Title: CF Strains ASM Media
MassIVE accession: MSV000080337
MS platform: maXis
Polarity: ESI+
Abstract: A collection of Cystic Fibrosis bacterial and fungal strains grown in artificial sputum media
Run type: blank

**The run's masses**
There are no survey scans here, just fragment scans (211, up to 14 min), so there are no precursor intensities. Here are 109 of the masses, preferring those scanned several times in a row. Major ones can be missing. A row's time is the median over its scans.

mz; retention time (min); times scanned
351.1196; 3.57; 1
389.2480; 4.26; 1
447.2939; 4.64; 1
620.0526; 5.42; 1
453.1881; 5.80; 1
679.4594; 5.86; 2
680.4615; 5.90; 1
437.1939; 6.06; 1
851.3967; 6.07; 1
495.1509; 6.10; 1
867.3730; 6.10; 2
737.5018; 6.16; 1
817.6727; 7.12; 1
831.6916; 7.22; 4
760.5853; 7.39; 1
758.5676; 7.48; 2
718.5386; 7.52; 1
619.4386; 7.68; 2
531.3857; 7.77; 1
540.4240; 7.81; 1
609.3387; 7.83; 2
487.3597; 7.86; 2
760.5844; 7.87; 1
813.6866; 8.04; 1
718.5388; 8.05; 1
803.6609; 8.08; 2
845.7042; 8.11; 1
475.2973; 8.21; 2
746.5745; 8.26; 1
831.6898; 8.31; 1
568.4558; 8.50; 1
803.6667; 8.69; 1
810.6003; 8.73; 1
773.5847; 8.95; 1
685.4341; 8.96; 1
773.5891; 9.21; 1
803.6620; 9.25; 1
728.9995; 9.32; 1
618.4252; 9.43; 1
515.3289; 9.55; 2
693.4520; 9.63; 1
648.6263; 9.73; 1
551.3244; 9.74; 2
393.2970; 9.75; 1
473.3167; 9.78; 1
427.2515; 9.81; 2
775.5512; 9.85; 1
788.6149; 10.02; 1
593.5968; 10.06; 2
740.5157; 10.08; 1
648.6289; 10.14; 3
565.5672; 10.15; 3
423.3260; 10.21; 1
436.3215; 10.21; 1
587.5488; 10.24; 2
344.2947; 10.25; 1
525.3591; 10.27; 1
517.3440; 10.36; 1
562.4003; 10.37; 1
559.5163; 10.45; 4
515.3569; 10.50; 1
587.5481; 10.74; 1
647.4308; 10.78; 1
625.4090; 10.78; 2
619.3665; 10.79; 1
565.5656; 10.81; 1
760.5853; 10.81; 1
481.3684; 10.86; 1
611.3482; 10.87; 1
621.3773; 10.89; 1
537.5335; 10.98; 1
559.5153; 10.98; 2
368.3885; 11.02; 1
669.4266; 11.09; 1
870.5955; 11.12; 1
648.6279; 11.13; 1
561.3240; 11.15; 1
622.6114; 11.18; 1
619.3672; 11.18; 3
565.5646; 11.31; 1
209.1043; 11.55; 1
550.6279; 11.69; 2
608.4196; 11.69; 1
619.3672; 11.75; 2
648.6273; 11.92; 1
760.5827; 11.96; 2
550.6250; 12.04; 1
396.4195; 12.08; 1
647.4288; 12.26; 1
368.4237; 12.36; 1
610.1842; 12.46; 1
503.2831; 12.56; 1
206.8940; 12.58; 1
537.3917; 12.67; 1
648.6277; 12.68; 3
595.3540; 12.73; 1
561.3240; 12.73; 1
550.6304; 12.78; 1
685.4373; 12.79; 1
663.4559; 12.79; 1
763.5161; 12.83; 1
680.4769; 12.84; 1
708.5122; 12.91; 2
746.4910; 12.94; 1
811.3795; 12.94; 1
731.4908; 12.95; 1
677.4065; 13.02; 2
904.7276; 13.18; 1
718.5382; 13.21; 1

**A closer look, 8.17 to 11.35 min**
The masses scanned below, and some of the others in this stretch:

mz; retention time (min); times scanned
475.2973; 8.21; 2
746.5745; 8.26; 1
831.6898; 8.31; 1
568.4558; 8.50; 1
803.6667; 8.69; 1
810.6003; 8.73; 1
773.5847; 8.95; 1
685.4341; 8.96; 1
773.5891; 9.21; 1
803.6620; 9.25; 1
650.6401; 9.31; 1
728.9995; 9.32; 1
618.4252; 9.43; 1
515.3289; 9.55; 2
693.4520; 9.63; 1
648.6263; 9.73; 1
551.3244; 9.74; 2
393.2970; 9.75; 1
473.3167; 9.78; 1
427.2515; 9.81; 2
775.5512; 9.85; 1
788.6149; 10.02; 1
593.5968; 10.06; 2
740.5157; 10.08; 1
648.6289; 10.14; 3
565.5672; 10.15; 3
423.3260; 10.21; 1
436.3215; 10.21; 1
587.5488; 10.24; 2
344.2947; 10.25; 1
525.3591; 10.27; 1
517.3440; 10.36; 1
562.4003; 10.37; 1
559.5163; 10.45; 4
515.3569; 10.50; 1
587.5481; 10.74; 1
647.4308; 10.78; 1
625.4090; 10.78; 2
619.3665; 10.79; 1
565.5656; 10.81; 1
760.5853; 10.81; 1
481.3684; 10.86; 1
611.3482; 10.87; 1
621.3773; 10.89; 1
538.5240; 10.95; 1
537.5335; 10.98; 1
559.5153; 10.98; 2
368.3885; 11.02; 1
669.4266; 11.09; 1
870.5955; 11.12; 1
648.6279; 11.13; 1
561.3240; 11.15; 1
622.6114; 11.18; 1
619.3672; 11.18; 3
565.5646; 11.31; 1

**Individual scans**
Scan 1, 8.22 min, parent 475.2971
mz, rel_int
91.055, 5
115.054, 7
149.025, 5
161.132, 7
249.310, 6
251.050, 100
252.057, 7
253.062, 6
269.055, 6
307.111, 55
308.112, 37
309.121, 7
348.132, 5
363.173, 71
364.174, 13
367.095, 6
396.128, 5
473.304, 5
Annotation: Composition C28H44O4P+; not identified further.

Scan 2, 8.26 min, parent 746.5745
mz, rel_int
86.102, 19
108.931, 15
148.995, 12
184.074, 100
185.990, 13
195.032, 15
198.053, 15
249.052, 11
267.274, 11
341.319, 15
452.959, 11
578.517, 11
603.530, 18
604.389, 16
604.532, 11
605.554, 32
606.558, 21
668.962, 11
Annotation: Tentative composition C41H81NO8P+. (p = 0.65).
Peak assignments: m/z 606.558 C35H77NO4P+ | m/z 605.554 C39H73O4+ | m/z 604.532 C38H70NO4+ | m/z 578.517 C36H68NO4+ | m/z 341.319 C25H41+ | m/z 249.052 C9H14O6P+ | m/z 198.053 C5H13NO5P+ | m/z 184.074 C5H15NO4P+

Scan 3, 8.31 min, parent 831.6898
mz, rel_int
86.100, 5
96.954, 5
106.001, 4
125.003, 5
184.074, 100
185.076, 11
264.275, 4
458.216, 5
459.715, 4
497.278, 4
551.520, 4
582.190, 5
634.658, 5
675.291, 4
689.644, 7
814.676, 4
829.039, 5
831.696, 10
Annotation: Tentative composition C47H96N2O7P+. A better scan would help confirm this. (p = 0.74).
Peak assignments: m/z 831.696 precursor | m/z 184.074 C5H15NO4P+

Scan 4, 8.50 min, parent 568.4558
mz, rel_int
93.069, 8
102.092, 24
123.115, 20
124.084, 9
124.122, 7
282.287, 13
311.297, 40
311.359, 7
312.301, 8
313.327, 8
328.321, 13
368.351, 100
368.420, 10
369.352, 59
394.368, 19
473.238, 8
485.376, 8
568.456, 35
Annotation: Likely formula C33H61NO6 ([M+H]+, ion C33H62NO6+). A better scan would help confirm this. (p = 0.82).
Possible structures for C33H61NO6 [M+H]+ (probability): 0.18 CCCCCCCCCCCCCCCCCC(=O)OCCN1C(C)(C)CC(OC(=O)CCC(=O)O)CC1(C)C (in silico) | 0.82 not listed
Peak assignments: m/z 568.456 precursor | m/z 394.368 C25H48NO2+ | m/z 368.351 C23H46NO2+ | m/z 328.321 C20H42NO2+ | m/z 311.297 C20H39O2+ | m/z 102.092 C5H12NO+ | m/z 93.069 C7H9+

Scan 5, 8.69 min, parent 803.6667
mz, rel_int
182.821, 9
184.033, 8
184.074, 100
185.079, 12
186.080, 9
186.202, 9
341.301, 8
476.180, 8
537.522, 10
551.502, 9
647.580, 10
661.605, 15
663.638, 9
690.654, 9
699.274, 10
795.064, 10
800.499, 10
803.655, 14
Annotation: Tentative composition C45H92N2O7P+.
Peak assignments: m/z 803.655 precursor | m/z 690.654 C41H89NO4P+ | m/z 663.638 C42H83N2O3+ | m/z 537.522 C35H69O3+

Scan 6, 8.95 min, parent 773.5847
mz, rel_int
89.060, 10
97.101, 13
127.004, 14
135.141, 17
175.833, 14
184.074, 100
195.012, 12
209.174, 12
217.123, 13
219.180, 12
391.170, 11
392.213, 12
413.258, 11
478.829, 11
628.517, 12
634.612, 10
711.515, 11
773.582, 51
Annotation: Tentative composition C42H82N2O8P+. A better scan would help confirm this. (p = 0.67).
Peak assignments: m/z 773.582 precursor | m/z 634.612 C41H80NO3+ | m/z 217.123 C14H17O2+ | m/z 184.074 C5H15NO4P+ | m/z 97.101 C7H13+

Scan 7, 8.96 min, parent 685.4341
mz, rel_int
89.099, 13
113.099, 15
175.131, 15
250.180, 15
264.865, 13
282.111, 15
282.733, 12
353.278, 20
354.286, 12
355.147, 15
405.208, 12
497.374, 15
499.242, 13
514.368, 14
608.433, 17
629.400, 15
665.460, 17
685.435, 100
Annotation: Composition C42H63NaO4P+; not identified further. Another ion of the same compound would help confirm this.

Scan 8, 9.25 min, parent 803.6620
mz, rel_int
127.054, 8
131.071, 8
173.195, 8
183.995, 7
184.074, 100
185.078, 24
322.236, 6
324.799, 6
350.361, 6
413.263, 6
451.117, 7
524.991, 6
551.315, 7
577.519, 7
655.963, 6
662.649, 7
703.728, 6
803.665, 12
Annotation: Tentative composition C45H92N2O7P+. (p = 0.57).
Peak assignments: m/z 803.665 precursor | m/z 131.071 C6H11O3+ | m/z 127.054 C10H7+

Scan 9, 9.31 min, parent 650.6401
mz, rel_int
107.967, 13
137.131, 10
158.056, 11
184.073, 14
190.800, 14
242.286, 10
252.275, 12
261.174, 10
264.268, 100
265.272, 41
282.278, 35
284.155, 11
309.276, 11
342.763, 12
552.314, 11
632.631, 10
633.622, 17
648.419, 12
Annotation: Tentatively the lipid Cer 42:1;O2 (C42H83NO3, [M+H]+). (p = 0.60).
Peak assignments: m/z 633.622 C42H81O3+ | m/z 632.631 C42H82NO2+ | m/z 282.278 C18H36NO+ | m/z 264.268 C18H34N+ | m/z 242.286 C16H36N+ | m/z 137.131 C10H17+

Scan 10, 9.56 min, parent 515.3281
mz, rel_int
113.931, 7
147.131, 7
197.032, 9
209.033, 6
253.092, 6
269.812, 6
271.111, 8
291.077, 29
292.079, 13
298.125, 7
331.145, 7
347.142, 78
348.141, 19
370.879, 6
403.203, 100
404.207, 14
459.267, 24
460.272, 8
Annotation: Likely formula C31H47O4P ([M+H]+, ion C31H48O4P+). (p = 0.84).
Possible structures for C31H47O4P [M+H]+ (probability): 0.06 CC(=O)CP(=O)(Oc1ccc(C(C)(C)C)cc1C(C)(C)C)Oc1ccc(C(C)(C)C)cc1C(C)(C)C (in silico) | 0.06 CC(C)(C)c1cc2c(c(C(C)(C)C)c1)OP(=O)(O)Oc1c(cc(C(C)(C)C)cc1C(C)(C)C)CCC2 | 0.88 not listed
Peak assignments: m/z 459.267 C27H40O4P+ | m/z 403.203 C23H32O4P+ | m/z 347.142 C19H24O4P+ | m/z 331.145 C19H24O3P+ | m/z 291.077 C15H16O4P+

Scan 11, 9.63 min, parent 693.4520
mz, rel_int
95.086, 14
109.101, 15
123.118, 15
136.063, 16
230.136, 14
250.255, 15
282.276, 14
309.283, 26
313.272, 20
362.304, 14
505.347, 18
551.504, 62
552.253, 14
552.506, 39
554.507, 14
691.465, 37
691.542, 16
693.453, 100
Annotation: Small ions: 109.101 C8H13+, 95.086 C7H11+. No formula scored well. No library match.

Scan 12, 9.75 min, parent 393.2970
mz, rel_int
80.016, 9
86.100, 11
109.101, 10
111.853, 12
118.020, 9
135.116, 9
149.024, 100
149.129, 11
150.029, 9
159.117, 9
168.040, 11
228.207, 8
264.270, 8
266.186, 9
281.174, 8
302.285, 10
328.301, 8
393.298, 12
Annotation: Tentative composition C22H42NaO4+. A better scan would help confirm this.

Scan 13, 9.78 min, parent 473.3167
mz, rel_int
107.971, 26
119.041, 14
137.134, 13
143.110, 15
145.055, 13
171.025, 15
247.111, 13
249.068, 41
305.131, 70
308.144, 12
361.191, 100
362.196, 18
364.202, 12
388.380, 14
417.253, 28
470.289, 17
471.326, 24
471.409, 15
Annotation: Likely formula C29H45O3P ([M+H]+, ion C29H46O3P+). (p = 0.88). Likely class: Benzene and substituted derivatives. A better scan would help confirm this.
Possible structures for C29H45O3P [M+H]+ (probability): 0.22 CC(C)(C)c1ccc(OP(C)(=O)Oc2ccc(C(C)(C)C)cc2C(C)(C)C)c(C(C)(C)C)c1 | 0.12 bis(2,4-ditert-butylphenyl) methyl phosphite, COP(Oc1ccc(C(C)(C)C)cc1C(C)(C)C)Oc1ccc(C(C)(C)C)cc1C(C)(C)C | 0.10 Cc1cc(C(C)(C)C)c(OP(O)Oc2ccc(C(C)(C)C)cc2C(C)(C)C)c(C(C)(C)C)c1 | 0.56 not listed
Peak assignments: m/z 417.253 C25H38O3P+ | m/z 361.191 C21H30O3P+ | m/z 305.131 C17H22O3P+ | m/z 137.134 C10H17+

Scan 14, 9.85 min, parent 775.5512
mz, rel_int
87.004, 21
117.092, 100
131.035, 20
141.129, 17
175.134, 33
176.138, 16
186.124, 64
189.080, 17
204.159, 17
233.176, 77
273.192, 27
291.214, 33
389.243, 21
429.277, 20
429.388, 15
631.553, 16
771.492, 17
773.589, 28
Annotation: Tentative composition C42H80O10P+.
Peak assignments: m/z 429.277 C23H42O5P+ | m/z 389.243 C20H38O5P+ | m/z 291.214 C15H31O5+ | m/z 233.176 C12H25O4+ | m/z 175.134 C9H19O3+ | m/z 131.035 C5H7O4+ | m/z 117.092 C6H13O2+

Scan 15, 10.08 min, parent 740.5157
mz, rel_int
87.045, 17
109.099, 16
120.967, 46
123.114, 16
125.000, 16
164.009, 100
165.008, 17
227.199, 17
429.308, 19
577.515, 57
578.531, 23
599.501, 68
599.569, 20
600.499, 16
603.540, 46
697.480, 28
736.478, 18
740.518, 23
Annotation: Tentative composition C39H76NNaO8P+. A better scan would help confirm this. (p = 0.65).
Peak assignments: m/z 740.518 precursor | m/z 697.480 C37H71NaO8P+ | m/z 599.501 C37H68NaO4+ | m/z 164.009 C2H8NNaO4P+ | m/z 87.045 C4H7O2+

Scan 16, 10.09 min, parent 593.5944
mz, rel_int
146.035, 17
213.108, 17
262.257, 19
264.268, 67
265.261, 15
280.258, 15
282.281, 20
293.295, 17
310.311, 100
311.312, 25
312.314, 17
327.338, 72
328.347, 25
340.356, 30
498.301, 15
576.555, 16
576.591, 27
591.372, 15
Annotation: Tentative composition C38H77N2O2+. A better scan would help confirm this. (p = 0.71).
Possible structures for C38H76N2O2 [M+H]+ (probability): 0.27 CCCCCCCCCCCCCCCCCC(=O)NCCNC(=O)CCCCCCCCCCCCCCCCC | 0.04 CC(C)CCCCCCCCCCCCCCC(=O)NCCNC(=O)CCCCCCCCCCCCCCC(C)C | 0.69 not listed
Peak assignments: m/z 340.356 C22H46NO+ | m/z 327.338 C20H43N2O+ | m/z 310.311 C20H40NO+ | m/z 293.295 C19H37N2+ | m/z 282.281 C18H36NO+ | m/z 264.268 C18H34N+

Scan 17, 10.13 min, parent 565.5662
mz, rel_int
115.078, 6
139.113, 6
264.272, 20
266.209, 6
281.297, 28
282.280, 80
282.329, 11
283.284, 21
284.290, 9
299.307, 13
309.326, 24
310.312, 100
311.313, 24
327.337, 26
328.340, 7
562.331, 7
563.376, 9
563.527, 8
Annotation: [M+H]+ of C36H72N2O2; a weak lead is N-[2-(hexadecanoylamino)ethyl]octadecanamide, CCCCCCCCCCCCCCCCCC(=O)NCCNC(=O)CCCCCCCCCCCCCCC or something close to it. (p = 0.70).
Peak assignments: m/z 327.337 C20H43N2O+ | m/z 310.312 C20H40NO+ | m/z 309.326 C20H41N2+ | m/z 299.307 C18H39N2O+ | m/z 282.280 C18H36NO+ | m/z 281.297 C18H37N2+ | m/z 266.209 C16H28NO2+ | m/z 139.113 C9H15O+

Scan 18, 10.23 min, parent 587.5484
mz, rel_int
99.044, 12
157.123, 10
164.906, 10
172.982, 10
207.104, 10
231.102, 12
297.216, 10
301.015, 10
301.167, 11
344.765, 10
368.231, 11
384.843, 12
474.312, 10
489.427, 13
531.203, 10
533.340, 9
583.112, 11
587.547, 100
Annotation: Composition C36H72N2NaO2+; not identified further. Another ion of the same compound would help confirm this.

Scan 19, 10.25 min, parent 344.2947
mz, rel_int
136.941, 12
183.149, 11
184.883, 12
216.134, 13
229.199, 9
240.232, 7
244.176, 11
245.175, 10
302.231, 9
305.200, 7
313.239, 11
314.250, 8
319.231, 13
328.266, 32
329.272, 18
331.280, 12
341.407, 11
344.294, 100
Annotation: Tentative composition C23H38NO+. A better scan would help confirm this.

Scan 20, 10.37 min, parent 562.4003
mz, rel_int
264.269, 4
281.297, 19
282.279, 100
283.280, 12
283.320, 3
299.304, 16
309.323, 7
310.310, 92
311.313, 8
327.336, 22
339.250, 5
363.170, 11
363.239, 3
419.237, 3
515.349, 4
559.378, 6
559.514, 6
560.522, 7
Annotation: Tentative composition C33H57NO4P+. (p = 0.52).
Possible structures for C33H53O4P [M+NH4]+ (probability): 0.12 bis(2,4-ditert-butylphenyl) pentyl phosphate, CCCCCOP(=O)(Oc1ccc(C(C)(C)C)cc1C(C)(C)C)Oc1ccc(C(C)(C)C)cc1C(C)(C)C | 0.88 not listed
Peak assignments: m/z 363.170 C20H28O4P+ | m/z 310.310 C20H40NO+ | m/z 282.279 C18H36NO+

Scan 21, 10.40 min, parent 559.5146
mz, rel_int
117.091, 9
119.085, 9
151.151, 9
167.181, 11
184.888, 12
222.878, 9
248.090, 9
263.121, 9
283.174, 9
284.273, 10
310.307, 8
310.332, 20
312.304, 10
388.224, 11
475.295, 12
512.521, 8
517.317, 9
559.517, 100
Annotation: Tentative composition C34H68N2NaO2+. Another ion of the same compound would help confirm this.

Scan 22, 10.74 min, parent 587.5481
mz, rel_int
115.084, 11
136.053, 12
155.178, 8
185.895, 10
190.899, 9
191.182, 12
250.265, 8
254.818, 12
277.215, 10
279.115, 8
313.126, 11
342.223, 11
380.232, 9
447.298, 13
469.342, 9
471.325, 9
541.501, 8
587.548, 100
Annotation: Tentative composition C36H72N2NaO2+. Another ion of the same compound would help confirm this.

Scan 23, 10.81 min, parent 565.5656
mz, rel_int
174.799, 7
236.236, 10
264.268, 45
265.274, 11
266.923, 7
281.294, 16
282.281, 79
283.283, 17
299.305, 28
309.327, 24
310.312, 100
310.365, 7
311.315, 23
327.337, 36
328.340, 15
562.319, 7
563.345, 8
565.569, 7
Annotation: [M+H]+ of C36H72N2O2; a weak lead is N-[2-(hexadecanoylamino)ethyl]octadecanamide, CCCCCCCCCCCCCCCCCC(=O)NCCNC(=O)CCCCCCCCCCCCCCC or something close to it. (p = 0.68).
Peak assignments: m/z 565.569 precursor | m/z 327.337 C20H43N2O+ | m/z 310.312 C20H40NO+ | m/z 309.327 C20H41N2+ | m/z 299.305 C18H39N2O+ | m/z 282.281 C18H36NO+ | m/z 281.294 C18H37N2+ | m/z 264.268 C18H34N+ | m/z 236.236 C16H30N+

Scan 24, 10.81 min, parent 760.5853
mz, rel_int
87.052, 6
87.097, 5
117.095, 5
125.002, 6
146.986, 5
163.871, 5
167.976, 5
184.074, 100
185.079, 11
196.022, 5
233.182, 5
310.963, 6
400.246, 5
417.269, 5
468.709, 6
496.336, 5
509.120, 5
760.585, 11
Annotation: Probably PC 34:1, C42H82NO8P, as [M+H]+. (p = 0.74).
Peak assignments: m/z 760.585 precursor | m/z 496.336 C24H51NO7P+ | m/z 184.074 C5H15NO4P+

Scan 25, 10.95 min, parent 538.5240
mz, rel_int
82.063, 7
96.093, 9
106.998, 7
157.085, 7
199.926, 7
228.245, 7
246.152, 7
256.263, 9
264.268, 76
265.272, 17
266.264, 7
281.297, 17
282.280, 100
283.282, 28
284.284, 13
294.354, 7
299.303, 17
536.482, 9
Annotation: Tentatively the lipid Cer 34:1;O2 (C34H67NO3, [M+H]+). (p = 0.52).
Peak assignments: m/z 282.280 C18H36NO+ | m/z 264.268 C18H34N+ | m/z 256.263 C16H34NO+ | m/z 157.085 C8H13O3+

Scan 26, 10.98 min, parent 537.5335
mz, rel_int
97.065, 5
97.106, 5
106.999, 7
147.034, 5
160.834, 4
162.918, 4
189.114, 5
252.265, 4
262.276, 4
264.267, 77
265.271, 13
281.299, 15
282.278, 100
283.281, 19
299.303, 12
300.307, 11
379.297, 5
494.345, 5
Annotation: Likely formula C34H68N2O2 ([M+H]+, ion C34H69N2O2+). A better scan would help confirm this. (p = 0.72).
Possible structures for C34H68N2O2 [M+H]+ (probability): 0.28 N-[2-(hexadecanoylamino)ethyl]hexadecanamide, CCCCCCCCCCCCCCCC(=O)NCCNC(=O)CCCCCCCCCCCCCCC | 0.04 2-hexyl-N-[2-(2-hexyldecanoylamino)ethyl]decanamide, CCCCCCCCC(CCCCCC)C(=O)NCCNC(=O)C(CCCCCC)CCCCCCCC | 0.68 not listed
Peak assignments: m/z 282.278 C18H36NO+ | m/z 264.267 C18H34N+ | m/z 97.065 C6H9O+

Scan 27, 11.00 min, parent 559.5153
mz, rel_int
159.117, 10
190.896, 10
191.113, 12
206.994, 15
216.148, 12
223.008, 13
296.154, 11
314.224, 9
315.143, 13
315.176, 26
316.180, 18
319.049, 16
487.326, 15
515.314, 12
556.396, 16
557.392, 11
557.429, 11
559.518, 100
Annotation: Appears at about the same time as scan 26, and together they fit one molecule, C34H68N2O2, as [M+H]+ there and [M+Na]+ here. The ion is then C34H68N2NaO2+.

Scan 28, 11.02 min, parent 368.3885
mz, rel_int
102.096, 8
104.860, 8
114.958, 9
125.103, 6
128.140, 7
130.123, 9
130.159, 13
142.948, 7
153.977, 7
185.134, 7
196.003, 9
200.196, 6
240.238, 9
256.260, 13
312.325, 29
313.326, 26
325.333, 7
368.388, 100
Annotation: Tentative composition C24H50NO+.

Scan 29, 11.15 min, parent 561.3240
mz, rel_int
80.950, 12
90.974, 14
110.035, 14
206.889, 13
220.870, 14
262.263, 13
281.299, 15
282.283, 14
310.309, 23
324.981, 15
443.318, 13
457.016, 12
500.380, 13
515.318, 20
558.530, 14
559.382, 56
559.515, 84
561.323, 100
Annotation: Losses from the precursor: CH2O2 to 515.318. No formula scored well. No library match.

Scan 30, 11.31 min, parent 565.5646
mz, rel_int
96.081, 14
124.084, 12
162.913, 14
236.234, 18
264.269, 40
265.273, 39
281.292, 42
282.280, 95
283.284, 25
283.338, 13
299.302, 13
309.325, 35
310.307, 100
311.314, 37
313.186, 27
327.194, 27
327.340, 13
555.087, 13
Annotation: Tentative composition C36H73N2O2+. A better scan would help confirm this. Some main peaks are unassigned, so the spectrum may be mixed.

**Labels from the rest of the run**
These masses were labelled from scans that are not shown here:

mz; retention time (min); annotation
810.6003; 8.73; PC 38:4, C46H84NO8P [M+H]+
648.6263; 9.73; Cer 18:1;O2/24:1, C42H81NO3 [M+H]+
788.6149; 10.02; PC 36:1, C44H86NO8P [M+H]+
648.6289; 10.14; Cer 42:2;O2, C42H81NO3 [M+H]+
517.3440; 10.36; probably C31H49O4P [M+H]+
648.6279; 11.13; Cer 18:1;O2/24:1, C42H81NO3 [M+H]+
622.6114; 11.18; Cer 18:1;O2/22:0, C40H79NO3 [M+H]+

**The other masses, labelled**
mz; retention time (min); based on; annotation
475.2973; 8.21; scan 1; probably C28H44O4P+
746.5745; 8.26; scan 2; tentatively C41H81NO8P+
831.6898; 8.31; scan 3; tentatively C47H96N2O7P+
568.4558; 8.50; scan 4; probably C33H61NO6 [M+H]+
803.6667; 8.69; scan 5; tentatively C45H92N2O7P+
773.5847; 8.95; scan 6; tentatively C42H82N2O8P+
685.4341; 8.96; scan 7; probably C42H63NaO4P+
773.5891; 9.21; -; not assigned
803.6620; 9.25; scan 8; tentatively C45H92N2O7P+
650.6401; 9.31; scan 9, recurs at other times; tentatively Cer 42:1;O2, C42H83NO3 [M+H]+ (perhaps background, or a peak's tail)
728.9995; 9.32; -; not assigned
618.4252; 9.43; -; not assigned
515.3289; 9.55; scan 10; probably C31H47O4P [M+H]+
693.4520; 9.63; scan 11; not assigned
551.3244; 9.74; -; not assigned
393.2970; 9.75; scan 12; tentatively C22H42NaO4+
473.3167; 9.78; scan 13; probably C29H45O3P [M+H]+
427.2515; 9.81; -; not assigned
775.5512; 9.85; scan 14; tentatively C42H80O10P+
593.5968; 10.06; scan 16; tentatively C38H77N2O2+
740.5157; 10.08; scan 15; tentatively C39H76NNaO8P+
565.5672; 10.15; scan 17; tentatively N-[2-(hexadecanoylamino)ethyl]octadecanamide or an isomer, C36H72N2O2 [M+H]+, usually a lab contaminant
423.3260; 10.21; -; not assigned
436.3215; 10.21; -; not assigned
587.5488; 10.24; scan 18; probably C36H72N2NaO2+
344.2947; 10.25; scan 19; tentatively C23H38NO+
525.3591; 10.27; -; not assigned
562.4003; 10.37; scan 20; tentatively C33H57NO4P+
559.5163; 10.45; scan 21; tentatively C34H68N2NaO2+
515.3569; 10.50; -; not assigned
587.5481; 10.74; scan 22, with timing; probably [M+Na]+ of the molecule that gives 565.5656 (tentatively N-[2-(hexadecanoylamino)ethyl]octadecanamide or an isomer), usually a lab contaminant
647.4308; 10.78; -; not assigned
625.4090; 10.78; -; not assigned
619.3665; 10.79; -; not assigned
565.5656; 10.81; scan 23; tentatively N-[2-(hexadecanoylamino)ethyl]octadecanamide or an isomer, C36H72N2O2 [M+H]+, usually a lab contaminant
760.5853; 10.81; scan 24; likely PC 34:1, C42H82NO8P [M+H]+
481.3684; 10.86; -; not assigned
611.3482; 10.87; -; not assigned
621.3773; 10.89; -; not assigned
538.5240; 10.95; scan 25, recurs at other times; tentatively Cer 34:1;O2, C34H67NO3 [M+H]+ (perhaps background, or a peak's tail)
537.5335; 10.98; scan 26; probably C34H68N2O2 [M+H]+
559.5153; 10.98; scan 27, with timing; probably [M+Na]+ of the molecule that gives 537.5335 (C34H68N2O2)
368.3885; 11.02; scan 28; tentatively C24H50NO+
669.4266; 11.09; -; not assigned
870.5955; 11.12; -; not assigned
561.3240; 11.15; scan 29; not assigned
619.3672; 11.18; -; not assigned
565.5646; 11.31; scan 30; tentatively C36H73N2O2+ (the spectrum may be mixed)

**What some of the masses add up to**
- At 10.81 min, 2 masses probably come from one molecule, tentatively N-[2-(hexadecanoylamino)ethyl]octadecanamide or an isomer (C36H72N2O2), usually a lab contaminant: 565.5656 [M+H]+ and 587.5481 [M+Na]+.
- At 10.98 min, 2 masses probably come from one molecule, C34H68N2O2: 537.5335 [M+H]+ and 559.5153 [M+Na]+.